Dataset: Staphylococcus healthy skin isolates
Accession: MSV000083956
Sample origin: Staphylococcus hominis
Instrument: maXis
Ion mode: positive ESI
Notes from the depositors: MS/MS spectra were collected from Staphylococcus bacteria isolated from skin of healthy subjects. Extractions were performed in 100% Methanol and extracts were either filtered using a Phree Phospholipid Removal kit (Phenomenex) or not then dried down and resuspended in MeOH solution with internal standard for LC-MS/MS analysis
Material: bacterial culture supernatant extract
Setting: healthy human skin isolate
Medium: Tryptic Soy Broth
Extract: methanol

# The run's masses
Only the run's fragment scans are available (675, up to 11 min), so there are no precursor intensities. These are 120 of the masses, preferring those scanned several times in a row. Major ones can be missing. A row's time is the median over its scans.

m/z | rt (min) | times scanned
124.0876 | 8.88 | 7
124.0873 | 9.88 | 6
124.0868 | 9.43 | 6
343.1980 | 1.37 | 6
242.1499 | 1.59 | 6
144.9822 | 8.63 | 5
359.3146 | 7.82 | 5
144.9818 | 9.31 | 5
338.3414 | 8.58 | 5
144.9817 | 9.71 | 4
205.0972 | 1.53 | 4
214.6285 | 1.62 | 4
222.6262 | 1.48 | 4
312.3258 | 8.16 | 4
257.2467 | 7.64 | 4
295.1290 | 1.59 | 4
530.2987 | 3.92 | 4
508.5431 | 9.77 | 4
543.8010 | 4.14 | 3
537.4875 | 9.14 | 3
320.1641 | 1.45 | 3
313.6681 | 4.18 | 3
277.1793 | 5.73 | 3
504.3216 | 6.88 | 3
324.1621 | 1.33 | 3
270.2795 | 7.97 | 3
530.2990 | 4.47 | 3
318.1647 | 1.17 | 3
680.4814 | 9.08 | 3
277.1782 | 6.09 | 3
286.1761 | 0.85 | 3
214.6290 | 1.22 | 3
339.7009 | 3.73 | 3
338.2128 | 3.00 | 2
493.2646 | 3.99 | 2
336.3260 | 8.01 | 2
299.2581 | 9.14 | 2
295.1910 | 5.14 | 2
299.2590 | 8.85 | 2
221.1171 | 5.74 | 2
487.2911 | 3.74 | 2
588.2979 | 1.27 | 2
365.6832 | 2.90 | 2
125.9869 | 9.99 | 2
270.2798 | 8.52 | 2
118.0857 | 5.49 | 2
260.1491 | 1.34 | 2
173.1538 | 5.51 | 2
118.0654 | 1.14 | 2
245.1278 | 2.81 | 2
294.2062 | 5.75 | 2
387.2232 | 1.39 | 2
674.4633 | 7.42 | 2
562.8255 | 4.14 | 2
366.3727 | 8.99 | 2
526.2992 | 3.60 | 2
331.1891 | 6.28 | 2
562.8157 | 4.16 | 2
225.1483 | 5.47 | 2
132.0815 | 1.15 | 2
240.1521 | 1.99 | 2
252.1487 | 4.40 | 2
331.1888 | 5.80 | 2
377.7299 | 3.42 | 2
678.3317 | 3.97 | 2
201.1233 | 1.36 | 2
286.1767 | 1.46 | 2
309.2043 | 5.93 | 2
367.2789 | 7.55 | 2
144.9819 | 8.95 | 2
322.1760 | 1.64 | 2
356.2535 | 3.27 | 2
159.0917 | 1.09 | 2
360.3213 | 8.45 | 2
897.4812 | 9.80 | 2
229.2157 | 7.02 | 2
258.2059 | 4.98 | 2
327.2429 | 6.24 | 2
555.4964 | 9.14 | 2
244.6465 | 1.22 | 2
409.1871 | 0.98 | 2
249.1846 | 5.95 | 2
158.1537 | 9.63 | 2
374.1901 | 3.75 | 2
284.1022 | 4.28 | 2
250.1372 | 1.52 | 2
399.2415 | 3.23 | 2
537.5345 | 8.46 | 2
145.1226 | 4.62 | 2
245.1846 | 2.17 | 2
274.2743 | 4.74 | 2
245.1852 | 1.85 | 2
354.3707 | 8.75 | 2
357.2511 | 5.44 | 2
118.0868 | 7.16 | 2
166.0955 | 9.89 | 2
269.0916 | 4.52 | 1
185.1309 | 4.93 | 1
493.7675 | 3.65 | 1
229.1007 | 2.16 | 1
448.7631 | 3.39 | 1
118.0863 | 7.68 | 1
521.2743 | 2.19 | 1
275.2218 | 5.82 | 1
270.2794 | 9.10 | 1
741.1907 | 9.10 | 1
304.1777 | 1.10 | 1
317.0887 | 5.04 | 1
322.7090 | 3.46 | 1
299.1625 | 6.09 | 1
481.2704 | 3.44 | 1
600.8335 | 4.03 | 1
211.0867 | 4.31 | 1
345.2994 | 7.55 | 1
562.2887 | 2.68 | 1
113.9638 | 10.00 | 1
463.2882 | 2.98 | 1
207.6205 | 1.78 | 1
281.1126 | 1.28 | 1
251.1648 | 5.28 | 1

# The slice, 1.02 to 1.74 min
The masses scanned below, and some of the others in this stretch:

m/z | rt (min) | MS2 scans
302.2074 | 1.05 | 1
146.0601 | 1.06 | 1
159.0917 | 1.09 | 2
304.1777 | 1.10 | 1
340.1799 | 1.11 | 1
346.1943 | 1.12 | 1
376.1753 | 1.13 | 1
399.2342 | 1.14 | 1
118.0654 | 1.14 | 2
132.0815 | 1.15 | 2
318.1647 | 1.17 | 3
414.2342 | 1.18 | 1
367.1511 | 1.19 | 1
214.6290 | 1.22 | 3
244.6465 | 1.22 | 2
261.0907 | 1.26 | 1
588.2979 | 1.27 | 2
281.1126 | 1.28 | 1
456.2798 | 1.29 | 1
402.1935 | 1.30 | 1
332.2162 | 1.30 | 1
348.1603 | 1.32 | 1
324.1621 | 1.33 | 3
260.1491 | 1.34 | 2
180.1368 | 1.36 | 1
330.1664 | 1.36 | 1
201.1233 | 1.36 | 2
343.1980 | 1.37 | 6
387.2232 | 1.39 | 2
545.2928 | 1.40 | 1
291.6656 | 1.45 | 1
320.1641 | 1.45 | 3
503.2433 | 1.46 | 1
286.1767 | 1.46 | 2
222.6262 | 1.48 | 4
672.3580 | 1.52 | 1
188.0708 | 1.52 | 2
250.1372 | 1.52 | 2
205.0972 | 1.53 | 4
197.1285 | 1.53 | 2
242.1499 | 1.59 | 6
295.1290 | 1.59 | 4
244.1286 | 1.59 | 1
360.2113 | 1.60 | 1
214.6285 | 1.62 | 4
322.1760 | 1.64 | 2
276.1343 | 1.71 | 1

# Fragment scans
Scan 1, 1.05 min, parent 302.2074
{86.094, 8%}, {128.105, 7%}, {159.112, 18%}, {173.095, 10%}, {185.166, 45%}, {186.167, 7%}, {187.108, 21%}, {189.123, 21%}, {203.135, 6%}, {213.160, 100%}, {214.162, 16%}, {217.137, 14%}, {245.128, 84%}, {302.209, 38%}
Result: Tentative composition C14H28N3O4+. (p = 0.68).
Fragment ions: 302.209: precursor; 213.160: C11H21N2O2+; 189.123: C8H17N2O3+; 187.108: C8H15N2O3+; 185.166: C10H21N2O+; 173.095: C12H13O+; 159.112: C7H15N2O2+; 128.105: C7H14NO+

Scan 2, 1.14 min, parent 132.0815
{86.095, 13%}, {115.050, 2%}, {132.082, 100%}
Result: Ion formula C9H10N+; adduct and structure open. A better scan would help confirm this.

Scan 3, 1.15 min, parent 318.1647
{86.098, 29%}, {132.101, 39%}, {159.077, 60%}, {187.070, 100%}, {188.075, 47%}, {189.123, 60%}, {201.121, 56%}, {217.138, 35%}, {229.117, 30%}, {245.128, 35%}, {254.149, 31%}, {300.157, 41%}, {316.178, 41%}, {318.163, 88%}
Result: Tentative composition C13H24N3O6+. A better scan would help confirm this. (p = 0.70).
Fragment ions: 318.163: precursor; 300.157: C13H22N3O5+; 254.149: C12H20N3O3+; 229.117: C10H17N2O4+; 201.121: C9H17N2O3+; 189.123: C8H17N2O3+; 187.070: C7H11N2O4+; 159.077: C6H11N2O3+; 132.101: C6H14NO2+; 86.098: C5H12N+
Possible structures for C13H23N3O6 [M+H]+ (probability): Glu-Gly-Ile, CCC(C)C(NC(=O)CNC(=O)C(N)CCC(=O)O)C(=O)O (0.11); Glu-Gly-Leu, CC(C)CC(NC(=O)CNC(=O)C(N)CCC(=O)O)C(=O)O (0.03); not listed (0.86)

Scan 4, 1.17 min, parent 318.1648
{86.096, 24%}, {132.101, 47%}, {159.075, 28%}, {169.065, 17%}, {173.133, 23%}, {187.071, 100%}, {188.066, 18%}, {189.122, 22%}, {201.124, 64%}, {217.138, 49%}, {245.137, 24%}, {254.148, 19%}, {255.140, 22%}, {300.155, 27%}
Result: Tentative composition C13H24N3O6+. A better scan would help confirm this. (p = 0.63).
Fragment ions: 300.155: C13H22N3O5+; 254.148: C12H20N3O3+; 245.137: C12H21O5+; 201.124: C9H17N2O3+; 189.122: C8H17N2O3+; 188.066: C6H10N3O4+; 187.071: C7H11N2O4+; 169.065: C12H9O+; 159.075: C6H11N2O3+; 132.101: C6H14NO2+; 86.096: C5H12N+
Possible structures for C13H23N3O6 [M+H]+ (probability): Glu-Gly-Ile, CCC(C)C(NC(=O)CNC(=O)C(N)CCC(=O)O)C(=O)O (0.09); Glu-Gly-Leu, CC(C)CC(NC(=O)CNC(=O)C(N)CCC(=O)O)C(=O)O (0.03); not listed (0.88)

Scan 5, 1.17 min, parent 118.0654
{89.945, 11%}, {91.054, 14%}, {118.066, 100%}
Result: Ion formula C8H8N+; adduct and structure open. A better scan would help confirm this. (p = 0.98).
Fragment ions: 118.066: precursor; 91.054: C7H7+

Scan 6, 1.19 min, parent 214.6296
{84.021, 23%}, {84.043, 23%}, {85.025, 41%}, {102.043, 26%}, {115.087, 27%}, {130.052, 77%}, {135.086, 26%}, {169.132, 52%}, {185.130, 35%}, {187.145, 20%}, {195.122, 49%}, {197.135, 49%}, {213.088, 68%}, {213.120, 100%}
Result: No confident match or formula.

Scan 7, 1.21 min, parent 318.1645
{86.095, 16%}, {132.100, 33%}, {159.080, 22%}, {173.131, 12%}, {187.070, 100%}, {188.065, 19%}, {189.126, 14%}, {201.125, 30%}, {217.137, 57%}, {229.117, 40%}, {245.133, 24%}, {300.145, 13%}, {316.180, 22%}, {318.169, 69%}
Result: Tentative composition C13H24N3O6+. A better scan would help confirm this. (p = 0.73).
Fragment ions: 318.169: precursor; 229.117: C10H17N2O4+; 201.125: C9H17N2O3+; 188.065: C6H10N3O4+; 187.070: C7H11N2O4+; 159.080: C11H11O+; 132.100: C6H14NO2+; 86.095: C5H12N+
Possible structures for C13H23N3O6 [M+H]+ (probability): Glu-Gly-Ile, CCC(C)C(NC(=O)CNC(=O)C(N)CCC(=O)O)C(=O)O (0.11); Glu-Gly-Leu, CC(C)CC(NC(=O)CNC(=O)C(N)CCC(=O)O)C(=O)O (0.03); not listed (0.86)

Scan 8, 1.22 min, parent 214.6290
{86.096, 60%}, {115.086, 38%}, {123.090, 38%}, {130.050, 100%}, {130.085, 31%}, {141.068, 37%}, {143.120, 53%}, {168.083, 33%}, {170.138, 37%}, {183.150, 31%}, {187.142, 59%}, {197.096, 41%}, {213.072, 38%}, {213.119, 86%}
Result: No annotation.

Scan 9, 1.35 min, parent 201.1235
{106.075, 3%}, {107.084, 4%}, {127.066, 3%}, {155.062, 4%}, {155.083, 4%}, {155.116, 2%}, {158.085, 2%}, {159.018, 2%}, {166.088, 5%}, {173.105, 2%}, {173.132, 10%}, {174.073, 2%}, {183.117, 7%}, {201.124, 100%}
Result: Ion formula C9H17N2O3+; adduct and structure open. A better scan would help confirm this.

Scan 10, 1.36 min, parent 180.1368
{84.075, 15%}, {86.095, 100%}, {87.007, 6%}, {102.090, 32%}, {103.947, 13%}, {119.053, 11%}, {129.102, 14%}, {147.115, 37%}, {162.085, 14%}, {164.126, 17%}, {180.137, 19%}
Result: Tentative composition C11H18NO+. A better scan would help confirm this. (p = 0.72).
Fragment ions: 180.137: precursor; 102.090: C5H12NO+; 86.095: C5H12N+

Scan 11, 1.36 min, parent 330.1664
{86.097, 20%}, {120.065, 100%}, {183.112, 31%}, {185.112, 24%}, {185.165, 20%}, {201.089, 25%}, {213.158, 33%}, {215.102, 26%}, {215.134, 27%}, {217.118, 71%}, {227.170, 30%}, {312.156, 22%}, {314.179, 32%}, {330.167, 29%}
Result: Tentative composition C14H24N3O6+. A better scan would help confirm this. (p = 0.71).
Fragment ions: 330.167: precursor; 312.156: C14H22N3O5+; 217.118: C9H17N2O4+; 215.102: C9H15N2O4+; 213.158: C11H21N2O2+; 185.165: C10H21N2O+; 183.112: C9H15N2O2+; 120.065: C4H10NO3+; 86.097: C5H12N+

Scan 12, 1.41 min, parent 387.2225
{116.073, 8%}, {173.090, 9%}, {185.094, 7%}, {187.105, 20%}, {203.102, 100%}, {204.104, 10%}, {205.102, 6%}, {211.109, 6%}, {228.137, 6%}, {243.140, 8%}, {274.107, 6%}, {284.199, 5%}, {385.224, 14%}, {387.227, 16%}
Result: C17H31N4O6+; most likely C17H30N4O6 as [M+H]+. No structure assigned. A better scan would help confirm this. (p = 0.85).
Fragment ions: 284.199: C14H26N3O3+; 228.137: C15H18NO+; 203.102: C8H15N2O4+; 187.105: C8H15N2O3+

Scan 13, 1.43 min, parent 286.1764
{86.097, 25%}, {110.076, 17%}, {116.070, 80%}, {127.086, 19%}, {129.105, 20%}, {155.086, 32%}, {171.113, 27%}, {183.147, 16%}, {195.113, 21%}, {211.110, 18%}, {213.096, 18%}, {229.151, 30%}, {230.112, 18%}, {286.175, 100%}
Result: C13H24N3O4+; most likely C13H23N3O4 as [M+H]+. No structure assigned. A better scan would help confirm this. (p = 0.85).
Fragment ions: 286.175: precursor; 230.112: C9H16N3O4+; 195.113: C10H15N2O2+; 183.147: C10H19N2O+; 171.113: C8H15N2O2+; 155.086: C12H11+; 127.086: C6H11N2O+; 116.070: C5H10NO2+; 86.097: C5H12N+

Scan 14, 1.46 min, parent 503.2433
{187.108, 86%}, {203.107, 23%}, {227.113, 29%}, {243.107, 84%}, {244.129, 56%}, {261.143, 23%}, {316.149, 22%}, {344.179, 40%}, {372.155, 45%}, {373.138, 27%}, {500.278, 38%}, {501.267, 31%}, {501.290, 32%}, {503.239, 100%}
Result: Unassigned.

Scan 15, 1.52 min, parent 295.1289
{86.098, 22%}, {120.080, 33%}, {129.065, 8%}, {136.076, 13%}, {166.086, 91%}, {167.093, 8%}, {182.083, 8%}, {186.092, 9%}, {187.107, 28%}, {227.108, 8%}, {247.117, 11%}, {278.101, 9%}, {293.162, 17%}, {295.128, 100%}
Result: [M+H]+ of C14H18N2O5, probably Glutamylphenylalanine, NC(CCC(=O)NC(Cc1ccccc1)C(=O)O)C(=O)O. (p = 0.78).
Fragment ions: 295.128: precursor; 278.101: C14H16NO5+; 187.107: C8H15N2O3+; 186.092: C12H12NO+; 166.086: C9H12NO2+ from *NC(Cc1ccccc1)C(=O)O; 136.076: C8H10NO+; 129.065: C5H9N2O2+; 120.080: C8H10N+ phenylalanine immonium; 86.098: C5H12N+
Possible structures for C14H18N2O5 [M+H]+ (probability): Glutamylphenylalanine, NC(CCC(=O)NC(Cc1ccccc1)C(=O)O)C(=O)O (0.78); CC(=O)NC(CO)C(=O)NC(Cc1ccccc1)C(=O)O (0.03); not listed (0.19)

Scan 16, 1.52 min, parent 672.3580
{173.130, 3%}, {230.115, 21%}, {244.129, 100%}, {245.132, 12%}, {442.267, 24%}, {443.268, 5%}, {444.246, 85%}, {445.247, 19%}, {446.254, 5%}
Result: C29H50N7O11+; most likely C29H49N7O11 as [M+H]+. No structure assigned. (p = 0.73)

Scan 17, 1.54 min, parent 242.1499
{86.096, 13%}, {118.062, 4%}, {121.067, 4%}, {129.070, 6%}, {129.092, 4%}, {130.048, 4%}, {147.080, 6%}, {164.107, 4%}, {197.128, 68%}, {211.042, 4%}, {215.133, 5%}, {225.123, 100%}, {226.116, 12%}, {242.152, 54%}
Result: Tentatively CC(C)CC1NC(=O)C(CCC(N)=O)NC1=O or a related isomer (C11H19N3O3, [M+H]+). (p = 0.68).
Fragment ions: 242.152: precursor; 226.116: C10H16N3O3+; 225.123: C11H17N2O3+; 197.128: C10H17N2O2+; 164.107: C10H14NO+; 147.080: C10H11O+; 130.048: C5H8NO3+; 129.092: C7H13O2+; 129.070: C10H9+; 118.062: C3H8N3O2+; 86.096: C5H12N+

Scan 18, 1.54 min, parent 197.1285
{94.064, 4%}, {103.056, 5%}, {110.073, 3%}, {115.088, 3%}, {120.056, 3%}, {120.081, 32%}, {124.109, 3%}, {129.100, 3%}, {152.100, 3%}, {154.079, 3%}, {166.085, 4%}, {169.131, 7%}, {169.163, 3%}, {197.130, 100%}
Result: Ion formula C10H17N2O2+; adduct and structure open. A better scan would help confirm this. (p = 0.90).
Fragment ions: 197.130: precursor; 166.085: C9H12NO2+; 120.081: C8H10N+; 115.088: C5H11N2O+; 103.056: C8H7+; 94.064: C6H8N+
Possible structures for C10H16N2O2 [M+H]+ (probability): N-(2-oxoazepan-3-yl)but-2-enamide, CC=CC(=O)NC1CCCCNC1=O (0.13); not listed (0.87)

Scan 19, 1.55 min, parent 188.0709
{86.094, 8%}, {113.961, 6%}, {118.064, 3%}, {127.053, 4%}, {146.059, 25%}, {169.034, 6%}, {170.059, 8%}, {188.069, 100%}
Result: Ion formula C11H10NO2+; adduct and structure open. (p = 1.00).
Fragment ions: 188.069: precursor; 170.059: C11H8NO+; 146.059: C9H8NO+; 127.053: C10H7+; 118.064: C8H8N+

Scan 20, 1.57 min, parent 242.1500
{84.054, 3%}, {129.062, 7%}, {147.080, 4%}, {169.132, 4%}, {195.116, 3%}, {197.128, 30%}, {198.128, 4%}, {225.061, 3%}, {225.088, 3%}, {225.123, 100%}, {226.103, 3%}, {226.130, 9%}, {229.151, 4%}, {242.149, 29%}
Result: Tentatively CC(C)CC1NC(=O)C(CCC(N)=O)NC1=O or a related isomer (C11H19N3O3, [M+H]+). (p = 0.70).
Fragment ions: 242.149: precursor; 225.123: C11H17N2O3+; 197.128: C10H17N2O2+; 169.132: C9H17N2O+

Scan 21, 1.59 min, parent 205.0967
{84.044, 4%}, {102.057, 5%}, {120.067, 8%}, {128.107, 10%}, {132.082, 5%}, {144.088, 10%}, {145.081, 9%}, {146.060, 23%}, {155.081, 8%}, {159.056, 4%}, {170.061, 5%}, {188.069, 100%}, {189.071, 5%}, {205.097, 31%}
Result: [M+H]+ of C11H12N2O2, probably Tryptophan, NC(Cc1c[nH]c2ccccc12)C(=O)O. (p = 0.74).
Fragment ions: 205.097: precursor; 188.069: C11H10NO2+; 170.061: C11H8NO+; 159.056: C9H7N2O+; 155.081: C7H11N2O2+; 146.060: C9H8NO+; 132.082: C9H10N+ from *Cc1c[nH]c2ccccc12; 84.044: C4H6NO+
Possible structures for C11H12N2O2 [M+H]+ (probability): Tryptophan, NC(Cc1c[nH]c2ccccc12)C(=O)O (0.74); 2-(1H-indol-3-ylmethylamino)acetic acid, O=C(O)CNCc1c[nH]c2ccccc12 (0.03); not listed (0.23)

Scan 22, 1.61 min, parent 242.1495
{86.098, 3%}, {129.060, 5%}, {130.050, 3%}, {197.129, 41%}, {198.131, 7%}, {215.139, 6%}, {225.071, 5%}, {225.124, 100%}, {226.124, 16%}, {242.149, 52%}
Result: Tentatively CC(C)CC1NC(=O)C(CCC(N)=O)NC1=O or a related isomer (C11H19N3O3, [M+H]+). (p = 0.70).
Fragment ions: 242.149: precursor; 225.124: C11H17N2O3+; 215.139: C10H19N2O3+; 197.129: C10H17N2O2+

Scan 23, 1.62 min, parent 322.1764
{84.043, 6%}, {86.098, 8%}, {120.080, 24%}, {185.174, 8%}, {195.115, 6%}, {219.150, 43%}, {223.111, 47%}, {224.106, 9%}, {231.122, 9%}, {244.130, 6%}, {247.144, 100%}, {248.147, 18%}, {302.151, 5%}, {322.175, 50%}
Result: Tentative composition C16H24N3O4+. (p = 0.58).
Fragment ions: 322.175: precursor; 247.144: C14H19N2O2+; 244.130: C10H18N3O4+; 224.106: C15H14NO+; 219.150: C13H19N2O+; 120.080: C8H10N+; 86.098: C5H12N+; 84.043: C4H6NO+
Possible structures for C16H23N3O4 [M+H]+ (probability): Val-Phe-Gly, CC(C)C(N)C(=O)NC(Cc1ccccc1)C(=O)NCC(=O)O (0.21); Phe-Val-Gly, CC(C)C(NC(=O)C(N)Cc1ccccc1)C(=O)NCC(=O)O (0.15); CCCC(N)C(=O)NC(Cc1ccccc1)C(=O)NCC(=O)O (in silico) (0.05); not listed (0.59)

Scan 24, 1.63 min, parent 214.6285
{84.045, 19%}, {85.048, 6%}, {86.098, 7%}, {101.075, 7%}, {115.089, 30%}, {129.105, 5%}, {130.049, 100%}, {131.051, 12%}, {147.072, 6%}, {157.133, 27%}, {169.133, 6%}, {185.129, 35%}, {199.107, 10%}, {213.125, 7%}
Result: No annotation.

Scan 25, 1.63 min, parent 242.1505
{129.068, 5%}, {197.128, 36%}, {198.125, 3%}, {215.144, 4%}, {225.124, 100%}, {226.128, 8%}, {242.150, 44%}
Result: Tentatively CC(C)CC1NC(=O)C(CCC(N)=O)NC1=O or a related isomer (C11H19N3O3, [M+H]+). (p = 0.70).
Fragment ions: 242.150: precursor; 225.124: C11H17N2O3+; 197.128: C10H17N2O2+; 129.068: C10H9+

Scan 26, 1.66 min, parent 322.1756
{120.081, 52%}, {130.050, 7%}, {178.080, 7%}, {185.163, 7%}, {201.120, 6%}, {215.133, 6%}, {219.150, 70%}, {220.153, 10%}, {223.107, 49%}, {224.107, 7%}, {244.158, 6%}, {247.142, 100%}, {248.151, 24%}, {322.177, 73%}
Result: Likely Val-Phe-Gly, CC(C)C(N)C(=O)NC(Cc1ccccc1)C(=O)NCC(=O)O or a close isomer (C16H23N3O4, [M+H]+). (p = 0.73).
Fragment ions: 322.177: precursor; 247.142: C14H19N2O2+; 224.107: C15H14NO+; 223.107: C11H15N2O3+; 219.150: C13H19N2O+; 185.163: C10H21N2O+; 178.080: C5H12N3O4+; 130.050: C5H8NO3+; 120.081: C8H10N+

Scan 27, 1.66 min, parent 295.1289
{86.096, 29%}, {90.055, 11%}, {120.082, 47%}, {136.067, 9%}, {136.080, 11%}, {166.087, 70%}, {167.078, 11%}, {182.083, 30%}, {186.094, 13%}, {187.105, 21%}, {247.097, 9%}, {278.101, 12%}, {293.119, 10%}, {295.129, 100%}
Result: [M+H]+ of C14H18N2O5; best candidate, uncertain: Glutamylphenylalanine, NC(CCC(=O)NC(Cc1ccccc1)C(=O)O)C(=O)O. (p = 0.58).
Fragment ions: 295.129: precursor; 278.101: C14H16NO5+; 182.083: C9H12NO3+; 166.087: C9H12NO2+; 120.082: C8H10N+; 90.055: C3H8NO2+; 86.096: C5H12N+
Possible structures for C14H18N2O5 [M+H]+ (probability): Glutamylphenylalanine, NC(CCC(=O)NC(Cc1ccccc1)C(=O)O)C(=O)O (0.58); CC(=O)NC(CO)C(=O)NC(Cc1ccccc1)C(=O)O (0.10); Gaburedin A, O=C(O)CCCNC(=O)NC(Cc1ccccc1)C(=O)O (0.04); not listed (0.28)

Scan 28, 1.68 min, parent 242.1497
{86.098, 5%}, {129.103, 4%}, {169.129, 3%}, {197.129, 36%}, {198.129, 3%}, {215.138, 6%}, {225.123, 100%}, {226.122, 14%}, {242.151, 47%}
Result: Likely CC(C)CC1NC(=O)C(CCC(N)=O)NC1=O or a close isomer (C11H19N3O3, [M+H]+). (p = 0.71).
Fragment ions: 242.151: precursor; 225.123: C11H17N2O3+; 215.138: C10H19N2O3+; 197.129: C10H17N2O2+; 86.098: C5H12N+

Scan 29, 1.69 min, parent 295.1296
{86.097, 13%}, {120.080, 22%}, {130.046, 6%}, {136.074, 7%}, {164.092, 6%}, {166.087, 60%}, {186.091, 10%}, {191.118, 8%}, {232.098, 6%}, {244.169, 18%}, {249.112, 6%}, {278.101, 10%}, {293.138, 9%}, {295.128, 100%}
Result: [M+H]+ of C14H18N2O5; best candidate, uncertain: Glutamylphenylalanine, NC(CCC(=O)NC(Cc1ccccc1)C(=O)O)C(=O)O. (p = 0.58).
Fragment ions: 295.128: precursor; 278.101: C14H16NO5+; 232.098: C13H14NO3+; 191.118: C11H15N2O+; 186.091: C12H12NO+; 166.087: C9H12NO2+; 164.092: C6H14NO4+; 136.074: C8H10NO+; 120.080: C8H10N+; 86.097: C5H12N+
Possible structures for C14H18N2O5 [M+H]+ (probability): Glutamylphenylalanine, NC(CCC(=O)NC(Cc1ccccc1)C(=O)O)C(=O)O (0.58); 4-amino-4-[(1-carboxy-2-phenylethyl)carbamoyl]butanoic acid, NC(CCC(=O)O)C(=O)NC(Cc1ccccc1)C(=O)O (0.03); not listed (0.39)

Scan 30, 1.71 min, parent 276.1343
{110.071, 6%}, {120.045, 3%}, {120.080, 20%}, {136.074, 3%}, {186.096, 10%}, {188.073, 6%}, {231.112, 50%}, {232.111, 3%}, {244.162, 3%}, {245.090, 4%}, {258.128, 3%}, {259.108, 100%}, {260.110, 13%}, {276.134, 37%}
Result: Tentatively Cyclo(S-Phe-S-Gln), NC(=O)CCC1NC(=O)C(Cc2ccccc2)NC1=O or a related isomer (C14H17N3O3, [M+H]+). (p = 0.62).
Fragment ions: 276.134: precursor; 259.108: C14H15N2O3+; 245.090: C13H13N2O3+; 231.112: C13H15N2O2+; 120.080: C8H10N+; 110.071: C5H8N3+

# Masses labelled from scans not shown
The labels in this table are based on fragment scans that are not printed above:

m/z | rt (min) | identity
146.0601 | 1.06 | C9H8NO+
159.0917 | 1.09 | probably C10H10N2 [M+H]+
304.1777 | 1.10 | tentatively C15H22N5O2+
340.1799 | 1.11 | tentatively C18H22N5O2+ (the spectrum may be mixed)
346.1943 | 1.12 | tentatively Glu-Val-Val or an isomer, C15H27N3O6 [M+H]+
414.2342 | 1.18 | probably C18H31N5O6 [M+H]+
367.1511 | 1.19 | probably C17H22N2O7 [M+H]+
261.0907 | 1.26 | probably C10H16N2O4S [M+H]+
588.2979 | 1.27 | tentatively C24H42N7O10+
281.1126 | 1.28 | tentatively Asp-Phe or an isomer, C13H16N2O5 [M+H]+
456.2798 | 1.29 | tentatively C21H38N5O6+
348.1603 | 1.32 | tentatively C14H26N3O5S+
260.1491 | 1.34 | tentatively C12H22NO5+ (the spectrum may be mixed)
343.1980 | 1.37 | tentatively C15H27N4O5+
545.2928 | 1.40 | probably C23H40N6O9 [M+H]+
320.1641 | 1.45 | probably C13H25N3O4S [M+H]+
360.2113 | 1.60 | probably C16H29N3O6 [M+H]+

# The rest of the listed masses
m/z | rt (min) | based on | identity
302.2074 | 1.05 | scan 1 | tentatively C14H28N3O4+
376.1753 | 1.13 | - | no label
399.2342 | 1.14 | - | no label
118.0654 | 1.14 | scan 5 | probably C8H8N+
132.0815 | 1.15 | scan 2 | probably C9H10N+
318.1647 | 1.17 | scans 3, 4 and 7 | tentatively C13H24N3O6+
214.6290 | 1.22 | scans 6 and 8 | no label
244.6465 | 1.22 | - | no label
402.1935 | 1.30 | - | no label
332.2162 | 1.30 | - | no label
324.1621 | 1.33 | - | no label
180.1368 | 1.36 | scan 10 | tentatively C11H18NO+
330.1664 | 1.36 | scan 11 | tentatively C14H24N3O6+
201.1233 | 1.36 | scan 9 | probably C9H17N2O3+
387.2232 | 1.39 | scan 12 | probably C17H30N4O6 [M+H]+
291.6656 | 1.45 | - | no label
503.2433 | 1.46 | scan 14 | no label
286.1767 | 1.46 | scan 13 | probably C13H23N3O4 [M+H]+
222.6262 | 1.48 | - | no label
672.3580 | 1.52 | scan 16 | probably C29H49N7O11 [M+H]+
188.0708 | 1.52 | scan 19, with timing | probably [M+H-NH3]+ of the molecule that gives 205.0972 (likely Tryptophan)
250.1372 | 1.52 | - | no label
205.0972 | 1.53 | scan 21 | likely Tryptophan, C11H12N2O2 [M+H]+
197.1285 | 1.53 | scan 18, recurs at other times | probably C10H17N2O2+ (perhaps background, or a peak's tail)
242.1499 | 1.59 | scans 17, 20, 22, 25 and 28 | likely CC(C)CC1NC(=O)C(CCC(N)=O)NC1=O or an isomer, C11H19N3O3 [M+H]+
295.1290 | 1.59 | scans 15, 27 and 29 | likely Glutamylphenylalanine, C14H18N2O5 [M+H]+
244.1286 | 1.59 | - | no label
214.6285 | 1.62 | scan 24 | no label
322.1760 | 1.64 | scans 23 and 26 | likely Val-Phe-Gly or an isomer, C16H23N3O4 [M+H]+
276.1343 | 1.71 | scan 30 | tentatively Cyclo(S-Phe-S-Gln) or an isomer, C14H17N3O3 [M+H]+

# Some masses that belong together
- At 1.53 min, 2 masses probably come from one molecule, likely Tryptophan (C11H12N2O2): 205.0972 [M+H]+ and 188.0708 [M+H-NH3]+.